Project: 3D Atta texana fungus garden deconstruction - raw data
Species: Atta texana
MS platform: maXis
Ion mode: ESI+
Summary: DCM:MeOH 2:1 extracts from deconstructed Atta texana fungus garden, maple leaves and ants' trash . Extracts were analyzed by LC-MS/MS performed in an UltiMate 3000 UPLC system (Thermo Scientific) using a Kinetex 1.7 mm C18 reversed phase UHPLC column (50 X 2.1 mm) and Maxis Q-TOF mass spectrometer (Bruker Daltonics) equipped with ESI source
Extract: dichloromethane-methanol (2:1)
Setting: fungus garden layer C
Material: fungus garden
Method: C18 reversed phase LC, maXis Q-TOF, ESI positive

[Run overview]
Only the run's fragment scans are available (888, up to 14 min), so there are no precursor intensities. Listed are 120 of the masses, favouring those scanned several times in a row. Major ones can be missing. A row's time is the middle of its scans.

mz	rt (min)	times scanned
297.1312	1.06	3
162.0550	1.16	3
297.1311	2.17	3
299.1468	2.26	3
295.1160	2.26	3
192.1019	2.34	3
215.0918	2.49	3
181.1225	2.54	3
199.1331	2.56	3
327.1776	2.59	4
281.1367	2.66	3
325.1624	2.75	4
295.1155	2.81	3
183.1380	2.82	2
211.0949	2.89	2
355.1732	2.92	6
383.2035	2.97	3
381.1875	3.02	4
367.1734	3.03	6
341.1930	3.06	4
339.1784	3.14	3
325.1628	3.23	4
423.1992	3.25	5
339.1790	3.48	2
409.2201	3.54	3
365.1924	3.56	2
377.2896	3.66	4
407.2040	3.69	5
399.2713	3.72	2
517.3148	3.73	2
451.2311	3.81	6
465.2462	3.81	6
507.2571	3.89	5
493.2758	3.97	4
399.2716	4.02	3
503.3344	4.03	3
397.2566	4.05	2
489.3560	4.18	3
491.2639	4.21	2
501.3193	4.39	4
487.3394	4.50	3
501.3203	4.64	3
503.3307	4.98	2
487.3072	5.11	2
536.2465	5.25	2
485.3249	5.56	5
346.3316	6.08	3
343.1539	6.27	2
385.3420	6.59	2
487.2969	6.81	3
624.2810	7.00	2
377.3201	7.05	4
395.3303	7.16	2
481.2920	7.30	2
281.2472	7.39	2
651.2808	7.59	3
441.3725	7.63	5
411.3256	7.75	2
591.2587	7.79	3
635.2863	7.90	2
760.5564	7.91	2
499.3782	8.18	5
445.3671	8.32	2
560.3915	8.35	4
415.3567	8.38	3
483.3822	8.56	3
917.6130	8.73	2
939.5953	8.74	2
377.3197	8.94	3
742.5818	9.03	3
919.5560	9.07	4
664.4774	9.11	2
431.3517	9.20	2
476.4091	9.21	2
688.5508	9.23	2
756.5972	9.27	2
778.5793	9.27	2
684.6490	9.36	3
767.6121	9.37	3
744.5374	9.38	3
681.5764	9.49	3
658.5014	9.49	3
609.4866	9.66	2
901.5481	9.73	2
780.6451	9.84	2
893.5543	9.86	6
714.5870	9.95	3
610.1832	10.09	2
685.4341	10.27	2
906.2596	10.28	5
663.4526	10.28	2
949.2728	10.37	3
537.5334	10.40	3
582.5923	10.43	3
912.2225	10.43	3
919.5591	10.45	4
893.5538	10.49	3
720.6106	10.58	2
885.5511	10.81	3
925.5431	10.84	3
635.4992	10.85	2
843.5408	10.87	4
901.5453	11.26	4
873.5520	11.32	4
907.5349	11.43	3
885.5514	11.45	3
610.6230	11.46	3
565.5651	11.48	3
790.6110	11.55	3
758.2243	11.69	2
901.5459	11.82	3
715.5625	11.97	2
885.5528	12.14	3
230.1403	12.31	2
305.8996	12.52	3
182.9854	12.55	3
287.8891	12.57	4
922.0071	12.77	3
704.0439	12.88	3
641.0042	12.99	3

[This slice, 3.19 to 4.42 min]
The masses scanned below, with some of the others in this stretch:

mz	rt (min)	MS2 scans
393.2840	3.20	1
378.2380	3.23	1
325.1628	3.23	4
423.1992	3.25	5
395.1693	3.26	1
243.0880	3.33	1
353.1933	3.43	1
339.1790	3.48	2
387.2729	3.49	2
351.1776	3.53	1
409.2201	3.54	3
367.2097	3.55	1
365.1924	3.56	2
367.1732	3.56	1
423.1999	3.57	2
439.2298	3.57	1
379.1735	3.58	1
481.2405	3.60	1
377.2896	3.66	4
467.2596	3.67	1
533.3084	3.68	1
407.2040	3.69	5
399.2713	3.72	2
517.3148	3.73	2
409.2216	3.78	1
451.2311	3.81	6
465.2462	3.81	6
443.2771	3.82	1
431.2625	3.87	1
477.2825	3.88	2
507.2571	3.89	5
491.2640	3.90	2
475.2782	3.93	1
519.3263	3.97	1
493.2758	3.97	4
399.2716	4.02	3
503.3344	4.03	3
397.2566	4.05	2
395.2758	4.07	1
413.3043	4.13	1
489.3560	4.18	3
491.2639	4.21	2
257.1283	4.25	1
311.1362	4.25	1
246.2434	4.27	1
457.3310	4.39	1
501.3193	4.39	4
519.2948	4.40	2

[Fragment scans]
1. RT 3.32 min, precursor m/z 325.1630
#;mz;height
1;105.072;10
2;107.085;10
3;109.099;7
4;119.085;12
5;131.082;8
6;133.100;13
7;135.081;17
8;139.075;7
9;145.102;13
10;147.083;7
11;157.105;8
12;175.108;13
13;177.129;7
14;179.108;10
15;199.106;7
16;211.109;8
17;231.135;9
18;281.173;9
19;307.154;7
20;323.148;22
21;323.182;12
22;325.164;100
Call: The ion is C17H25O6+. A better scan would help confirm this.

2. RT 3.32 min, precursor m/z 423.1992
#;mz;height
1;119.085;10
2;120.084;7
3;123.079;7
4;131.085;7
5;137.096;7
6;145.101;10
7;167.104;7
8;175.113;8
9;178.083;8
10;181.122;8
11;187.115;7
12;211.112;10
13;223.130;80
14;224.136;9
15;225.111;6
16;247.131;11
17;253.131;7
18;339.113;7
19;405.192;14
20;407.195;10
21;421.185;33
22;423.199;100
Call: Ion formula probably C20H32NaO8+. A better scan would help confirm this.
Fragment ions:
  423.199 precursor
  247.131 C13H20NaO3+ (C7H12O5 lost)
  225.111 C10H18NaO4+ (C10H14O4 lost)
  223.130 C11H20NaO3+
  211.112 C15H15O+
  181.122 C11H17O2+
  167.104 C8H16NaO2+
  145.101 C11H13+
  137.096 C9H13O+
  131.085 C10H11+
  119.085 C9H11+

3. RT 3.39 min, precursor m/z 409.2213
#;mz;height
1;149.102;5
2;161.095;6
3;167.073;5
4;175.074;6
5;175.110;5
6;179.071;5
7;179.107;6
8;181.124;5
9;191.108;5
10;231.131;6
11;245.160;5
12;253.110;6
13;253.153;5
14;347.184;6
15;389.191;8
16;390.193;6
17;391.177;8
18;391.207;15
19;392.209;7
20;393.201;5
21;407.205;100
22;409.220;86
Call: Ion formula probably C20H34NaO7+. A better scan would help confirm this.

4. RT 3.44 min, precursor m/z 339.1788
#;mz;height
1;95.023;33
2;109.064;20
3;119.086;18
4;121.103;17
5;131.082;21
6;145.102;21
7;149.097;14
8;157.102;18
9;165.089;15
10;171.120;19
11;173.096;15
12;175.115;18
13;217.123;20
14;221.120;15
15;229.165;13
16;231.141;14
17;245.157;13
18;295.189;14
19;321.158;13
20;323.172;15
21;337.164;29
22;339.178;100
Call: Ion formula probably C18H27O6+. A better scan would help confirm this.

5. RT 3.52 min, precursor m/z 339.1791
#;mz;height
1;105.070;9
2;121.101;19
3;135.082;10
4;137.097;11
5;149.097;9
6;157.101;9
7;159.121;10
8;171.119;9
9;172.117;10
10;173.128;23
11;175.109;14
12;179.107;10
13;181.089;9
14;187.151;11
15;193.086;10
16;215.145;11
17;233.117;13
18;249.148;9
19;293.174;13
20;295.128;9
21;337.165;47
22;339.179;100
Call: Ion formula probably C18H27O6+.

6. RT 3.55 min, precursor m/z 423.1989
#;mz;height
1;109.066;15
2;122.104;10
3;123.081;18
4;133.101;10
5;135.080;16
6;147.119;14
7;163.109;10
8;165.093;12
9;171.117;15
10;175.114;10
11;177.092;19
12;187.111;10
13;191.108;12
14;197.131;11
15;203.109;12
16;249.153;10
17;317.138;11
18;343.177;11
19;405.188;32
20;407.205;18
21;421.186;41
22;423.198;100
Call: Ion formula probably C20H32NaO8+. A better scan would help confirm this.

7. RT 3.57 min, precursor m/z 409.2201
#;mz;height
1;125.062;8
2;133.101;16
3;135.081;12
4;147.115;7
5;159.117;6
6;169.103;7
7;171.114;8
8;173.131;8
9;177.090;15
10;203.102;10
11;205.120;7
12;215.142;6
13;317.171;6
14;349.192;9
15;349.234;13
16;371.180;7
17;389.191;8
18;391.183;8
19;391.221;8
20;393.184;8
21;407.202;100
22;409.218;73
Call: Ion formula probably C20H34NaO7+. A better scan would help confirm this.

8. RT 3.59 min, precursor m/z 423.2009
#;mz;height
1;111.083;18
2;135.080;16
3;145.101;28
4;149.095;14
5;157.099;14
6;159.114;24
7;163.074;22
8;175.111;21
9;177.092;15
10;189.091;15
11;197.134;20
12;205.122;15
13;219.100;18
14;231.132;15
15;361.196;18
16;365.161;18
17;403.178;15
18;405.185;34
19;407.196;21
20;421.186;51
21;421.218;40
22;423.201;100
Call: Likely formula C22H30O8 ([M+H]+, ion C22H31O8+).

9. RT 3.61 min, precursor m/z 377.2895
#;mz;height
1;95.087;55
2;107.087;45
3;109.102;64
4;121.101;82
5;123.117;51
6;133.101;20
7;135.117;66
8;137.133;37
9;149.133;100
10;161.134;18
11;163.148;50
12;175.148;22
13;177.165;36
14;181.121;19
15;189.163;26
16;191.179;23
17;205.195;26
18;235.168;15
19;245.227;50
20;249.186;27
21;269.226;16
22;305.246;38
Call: Ion formula probably C20H41O6+. Another ion of the same compound would help confirm this.
Fragment ions:
  305.246 C20H33O2+
  245.227 C18H29+
  205.195 C15H25+
  191.179 C14H23+
  189.163 C14H21+
  181.121 C11H17O2+
  175.148 C13H19+
  163.148 C12H19+
  149.133 C11H17+
  137.133 C10H17+
  135.117 C10H15+
  133.101 C10H13+
  123.117 C9H15+
  121.101 C9H13+
  109.102 C8H13+

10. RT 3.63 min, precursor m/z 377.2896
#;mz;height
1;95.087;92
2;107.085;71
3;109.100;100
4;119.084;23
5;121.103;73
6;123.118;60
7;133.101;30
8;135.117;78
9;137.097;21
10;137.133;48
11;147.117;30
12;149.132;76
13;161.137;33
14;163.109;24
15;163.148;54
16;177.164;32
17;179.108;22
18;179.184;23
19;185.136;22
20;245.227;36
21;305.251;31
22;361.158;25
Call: Ion formula probably C20H41O6+. Another ion of the same compound would help confirm this.
Fragment ions:
  245.227 C18H29+
  177.164 C13H21+
  163.148 C12H19+
  149.132 C11H17+
  147.117 C11H15+
  137.133 C10H17+
  137.097 C9H13O+
  135.117 C10H15+
  133.101 C10H13+
  109.100 C8H13+
  107.085 C8H11+

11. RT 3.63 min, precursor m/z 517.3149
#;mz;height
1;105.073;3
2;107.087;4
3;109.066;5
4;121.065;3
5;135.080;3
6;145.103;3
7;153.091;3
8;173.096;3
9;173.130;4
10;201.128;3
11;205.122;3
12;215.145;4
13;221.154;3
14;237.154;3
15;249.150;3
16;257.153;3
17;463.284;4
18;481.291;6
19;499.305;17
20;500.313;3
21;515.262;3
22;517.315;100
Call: The ion is C30H45O7+.

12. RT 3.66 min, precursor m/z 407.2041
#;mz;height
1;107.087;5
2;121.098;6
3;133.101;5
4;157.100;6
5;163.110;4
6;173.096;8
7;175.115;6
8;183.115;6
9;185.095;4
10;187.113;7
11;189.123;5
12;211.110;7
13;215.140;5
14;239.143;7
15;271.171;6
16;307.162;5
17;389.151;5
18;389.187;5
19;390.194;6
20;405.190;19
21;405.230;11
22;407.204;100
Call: Ion formula probably C20H32NaO7+. A better scan would help confirm this.

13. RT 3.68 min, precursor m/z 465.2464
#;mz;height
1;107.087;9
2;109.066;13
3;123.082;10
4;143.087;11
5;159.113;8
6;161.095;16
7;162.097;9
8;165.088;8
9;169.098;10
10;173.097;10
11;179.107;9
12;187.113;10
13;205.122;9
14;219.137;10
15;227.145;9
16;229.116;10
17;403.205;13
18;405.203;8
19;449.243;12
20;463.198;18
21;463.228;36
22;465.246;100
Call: Ion formula probably C23H38NaO8+. A better scan would help confirm this.

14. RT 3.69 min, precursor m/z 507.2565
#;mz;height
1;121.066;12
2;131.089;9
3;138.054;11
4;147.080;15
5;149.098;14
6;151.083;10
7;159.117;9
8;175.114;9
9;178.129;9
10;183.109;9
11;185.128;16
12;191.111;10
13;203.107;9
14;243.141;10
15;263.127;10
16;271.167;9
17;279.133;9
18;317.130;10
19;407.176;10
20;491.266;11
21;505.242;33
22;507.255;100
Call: Ion formula probably C25H40NaO9+. A better scan would help confirm this.

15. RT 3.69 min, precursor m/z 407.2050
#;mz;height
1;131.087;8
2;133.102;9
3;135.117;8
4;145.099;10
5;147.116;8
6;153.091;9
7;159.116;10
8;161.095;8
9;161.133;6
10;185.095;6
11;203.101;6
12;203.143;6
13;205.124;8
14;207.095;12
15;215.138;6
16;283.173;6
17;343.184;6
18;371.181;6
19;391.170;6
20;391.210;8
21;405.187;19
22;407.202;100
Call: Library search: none. Formula: undetermined. By mass alone: 147.116 C11H15+, 135.117 C10H15+.

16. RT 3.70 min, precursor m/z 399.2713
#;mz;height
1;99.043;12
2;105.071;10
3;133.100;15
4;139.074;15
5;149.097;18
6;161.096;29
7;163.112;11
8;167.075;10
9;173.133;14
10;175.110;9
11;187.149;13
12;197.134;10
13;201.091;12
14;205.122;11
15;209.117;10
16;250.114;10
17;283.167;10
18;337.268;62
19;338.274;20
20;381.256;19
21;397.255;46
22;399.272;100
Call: Ion formula probably C20H40NaO6+. A better scan would help confirm this.

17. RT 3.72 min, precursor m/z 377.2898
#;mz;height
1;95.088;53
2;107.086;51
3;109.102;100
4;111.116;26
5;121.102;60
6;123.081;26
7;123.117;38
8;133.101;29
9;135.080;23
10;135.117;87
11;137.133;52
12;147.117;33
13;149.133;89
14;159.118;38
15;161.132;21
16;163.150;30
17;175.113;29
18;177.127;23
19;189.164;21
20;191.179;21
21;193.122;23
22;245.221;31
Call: Ion formula probably C20H41O6+. Another ion of the same compound would help confirm this.
Fragment ions:
  193.122 C12H17O2+
  191.179 C14H23+
  189.164 C14H21+
  177.127 C12H17O+
  161.132 C12H17+
  159.118 C12H15+
  149.133 C11H17+
  147.117 C11H15+
  135.117 C10H15+
  135.080 C9H11O+
  133.101 C10H13+
  123.117 C9H15+
  123.081 C8H11O+
  121.102 C9H13+
  111.116 C8H15+
  109.102 C8H13+
  107.086 C8H11+

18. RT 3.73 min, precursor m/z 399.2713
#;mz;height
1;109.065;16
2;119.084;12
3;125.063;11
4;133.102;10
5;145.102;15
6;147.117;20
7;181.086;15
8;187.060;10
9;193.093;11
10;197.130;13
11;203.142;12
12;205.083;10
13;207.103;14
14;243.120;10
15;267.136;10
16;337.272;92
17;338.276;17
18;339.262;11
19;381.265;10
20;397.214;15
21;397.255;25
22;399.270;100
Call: Likely formula C20H40O6 ([M+Na]+, ion C20H40NaO6+). A better scan would help confirm this.
Fragment ions:
  399.270 precursor
  337.272 C19H38NaO3+ (CH2O3 lost)
  243.120 C10H20NaO5+ (C10H20O lost)
  203.142 C14H19O+
  181.086 C10H13O3+
  147.117 C11H15+
  145.102 C11H13+
  133.102 C10H13+
  109.065 C7H9O+

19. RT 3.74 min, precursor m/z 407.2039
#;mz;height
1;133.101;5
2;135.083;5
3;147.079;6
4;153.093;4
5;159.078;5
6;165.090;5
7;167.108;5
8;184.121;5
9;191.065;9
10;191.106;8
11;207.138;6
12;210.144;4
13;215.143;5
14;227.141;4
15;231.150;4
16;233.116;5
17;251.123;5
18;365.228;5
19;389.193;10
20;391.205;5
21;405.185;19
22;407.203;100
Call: Ion formula probably C20H32NaO7+.

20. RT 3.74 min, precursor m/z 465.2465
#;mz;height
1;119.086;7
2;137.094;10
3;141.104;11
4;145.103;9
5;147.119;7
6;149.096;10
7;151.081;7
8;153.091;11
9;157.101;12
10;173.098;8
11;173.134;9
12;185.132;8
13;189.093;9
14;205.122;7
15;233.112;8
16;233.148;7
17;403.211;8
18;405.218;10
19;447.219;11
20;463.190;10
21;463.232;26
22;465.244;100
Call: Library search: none. Formula: undetermined. By mass alone: 157.101 C12H13+, 153.091 C9H13O2+, 119.086 C9H11+.

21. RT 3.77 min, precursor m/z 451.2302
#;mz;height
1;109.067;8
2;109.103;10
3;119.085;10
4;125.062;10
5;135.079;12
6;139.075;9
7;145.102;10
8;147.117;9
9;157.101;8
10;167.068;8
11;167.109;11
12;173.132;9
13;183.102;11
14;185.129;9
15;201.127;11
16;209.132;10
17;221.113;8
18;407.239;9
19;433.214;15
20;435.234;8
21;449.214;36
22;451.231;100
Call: The ion is C22H36NaO8+. A better scan would help confirm this.

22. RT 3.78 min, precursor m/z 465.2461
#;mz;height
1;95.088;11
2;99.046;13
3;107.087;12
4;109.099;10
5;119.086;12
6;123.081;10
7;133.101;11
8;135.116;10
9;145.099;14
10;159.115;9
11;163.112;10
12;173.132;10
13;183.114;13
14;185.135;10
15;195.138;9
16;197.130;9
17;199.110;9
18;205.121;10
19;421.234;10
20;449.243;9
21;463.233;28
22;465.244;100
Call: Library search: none. Formula: undetermined. By mass alone: 173.132 C13H17+, 163.112 C11H15O+, 133.101 C10H13+, 123.081 C8H11O+, 119.086 C9H11+.

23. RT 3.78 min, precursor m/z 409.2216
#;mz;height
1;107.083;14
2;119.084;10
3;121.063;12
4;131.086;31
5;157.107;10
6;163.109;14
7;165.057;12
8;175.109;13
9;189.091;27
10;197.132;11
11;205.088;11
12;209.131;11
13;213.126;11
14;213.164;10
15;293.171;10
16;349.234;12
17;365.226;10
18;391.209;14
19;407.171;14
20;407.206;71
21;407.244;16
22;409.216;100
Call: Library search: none. Formula: undetermined.

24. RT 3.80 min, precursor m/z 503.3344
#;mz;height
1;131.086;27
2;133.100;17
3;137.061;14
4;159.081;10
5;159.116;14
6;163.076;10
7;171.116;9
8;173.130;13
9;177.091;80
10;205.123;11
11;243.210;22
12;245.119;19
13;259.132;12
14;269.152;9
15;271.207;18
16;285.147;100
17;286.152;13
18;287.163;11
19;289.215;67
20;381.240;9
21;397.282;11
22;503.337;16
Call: The ion is C30H47O6+. A better scan would help confirm this.
Fragment ions:
  503.337 precursor
  289.215 C19H29O2+
  287.163 C18H23O3+
  285.147 C18H21O3+
  271.207 C19H27O+
  259.132 C16H19O3+
  243.210 C18H27+
  205.123 C13H17O2+
  177.091 C11H13O2+
  163.076 C10H11O2+
  159.116 C12H15+
  159.081 C11H11O+
  131.086 C10H11+

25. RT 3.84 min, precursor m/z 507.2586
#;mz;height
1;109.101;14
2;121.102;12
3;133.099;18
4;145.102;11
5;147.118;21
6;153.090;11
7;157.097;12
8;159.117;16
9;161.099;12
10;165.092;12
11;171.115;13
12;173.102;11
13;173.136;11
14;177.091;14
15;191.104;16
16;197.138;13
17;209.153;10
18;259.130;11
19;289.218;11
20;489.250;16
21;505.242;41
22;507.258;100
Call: Ion formula probably C27H39O9+. A better scan would help confirm this.

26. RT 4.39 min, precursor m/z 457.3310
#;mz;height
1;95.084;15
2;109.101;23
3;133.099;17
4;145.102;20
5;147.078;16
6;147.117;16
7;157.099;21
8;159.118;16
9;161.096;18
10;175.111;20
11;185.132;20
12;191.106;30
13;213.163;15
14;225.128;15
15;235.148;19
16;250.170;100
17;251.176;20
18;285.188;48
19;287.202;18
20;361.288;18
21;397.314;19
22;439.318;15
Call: The ion is C29H45O4+.
Fragment ions:
  361.288 C27H37+
  250.170 C19H22+•
  235.148 C18H19+
  225.128 C16H17O+
  213.163 C16H21+
  191.106 C12H15O2+
  185.132 C14H17+
  175.111 C12H15O+
  161.096 C11H13O+
  159.118 C12H15+
  147.117 C11H15+
  145.102 C11H13+
  109.101 C8H13+
Possible structures for C29H44O4 [M+H]+ (probability):
  Callystatin A, CCC(C=CC1CC=CC(=O)O1)=CC(C)CC=CC(C)=CC(C)C(=O)C(C)C(O)C(C)CC 0.46
  other 0.54

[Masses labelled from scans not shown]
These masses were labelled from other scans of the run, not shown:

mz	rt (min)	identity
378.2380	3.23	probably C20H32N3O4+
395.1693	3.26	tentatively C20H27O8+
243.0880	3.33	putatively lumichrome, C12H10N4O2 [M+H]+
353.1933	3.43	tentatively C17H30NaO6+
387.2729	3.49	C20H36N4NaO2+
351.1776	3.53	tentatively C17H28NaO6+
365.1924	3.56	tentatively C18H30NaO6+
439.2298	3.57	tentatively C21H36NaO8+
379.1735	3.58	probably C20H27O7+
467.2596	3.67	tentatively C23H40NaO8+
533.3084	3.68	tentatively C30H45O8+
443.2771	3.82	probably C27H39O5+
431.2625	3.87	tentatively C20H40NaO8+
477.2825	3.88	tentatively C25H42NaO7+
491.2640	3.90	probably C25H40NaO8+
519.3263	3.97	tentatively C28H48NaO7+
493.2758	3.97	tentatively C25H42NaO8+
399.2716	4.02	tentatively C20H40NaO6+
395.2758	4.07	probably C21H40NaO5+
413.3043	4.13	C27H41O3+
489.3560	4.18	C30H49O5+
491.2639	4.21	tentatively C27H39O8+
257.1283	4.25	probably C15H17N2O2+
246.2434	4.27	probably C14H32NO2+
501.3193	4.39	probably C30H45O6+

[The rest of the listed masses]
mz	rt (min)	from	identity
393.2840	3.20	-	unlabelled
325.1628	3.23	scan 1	probably C17H25O6+
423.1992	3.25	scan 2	tentatively C20H32NaO8+
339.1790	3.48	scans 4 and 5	tentatively C18H27O6+
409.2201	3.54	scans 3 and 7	tentatively C20H34NaO7+
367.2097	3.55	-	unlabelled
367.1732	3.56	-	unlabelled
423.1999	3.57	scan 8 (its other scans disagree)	probably C22H30O8 [M+H]+
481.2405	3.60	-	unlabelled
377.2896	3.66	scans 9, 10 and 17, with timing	probably [M+H]+ of the molecule that gives 399.2713 (C20H40O6)
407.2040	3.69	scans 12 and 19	tentatively C20H32NaO7+
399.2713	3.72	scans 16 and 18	probably C20H40O6 [M+Na]+
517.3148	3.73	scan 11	probably C30H45O7+
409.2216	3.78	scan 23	unlabelled
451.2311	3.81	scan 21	probably C22H36NaO8+
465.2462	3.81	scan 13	tentatively C23H38NaO8+
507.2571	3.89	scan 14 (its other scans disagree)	tentatively C25H40NaO9+
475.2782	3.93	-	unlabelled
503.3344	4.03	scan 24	probably C30H47O6+
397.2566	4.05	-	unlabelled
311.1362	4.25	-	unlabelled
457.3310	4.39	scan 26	C29H45O4+
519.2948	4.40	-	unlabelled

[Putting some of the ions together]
- At 3.72 min, 2 masses probably come from one molecule, C20H40O6: 399.2713 [M+Na]+ and 377.2896 [M+H]+.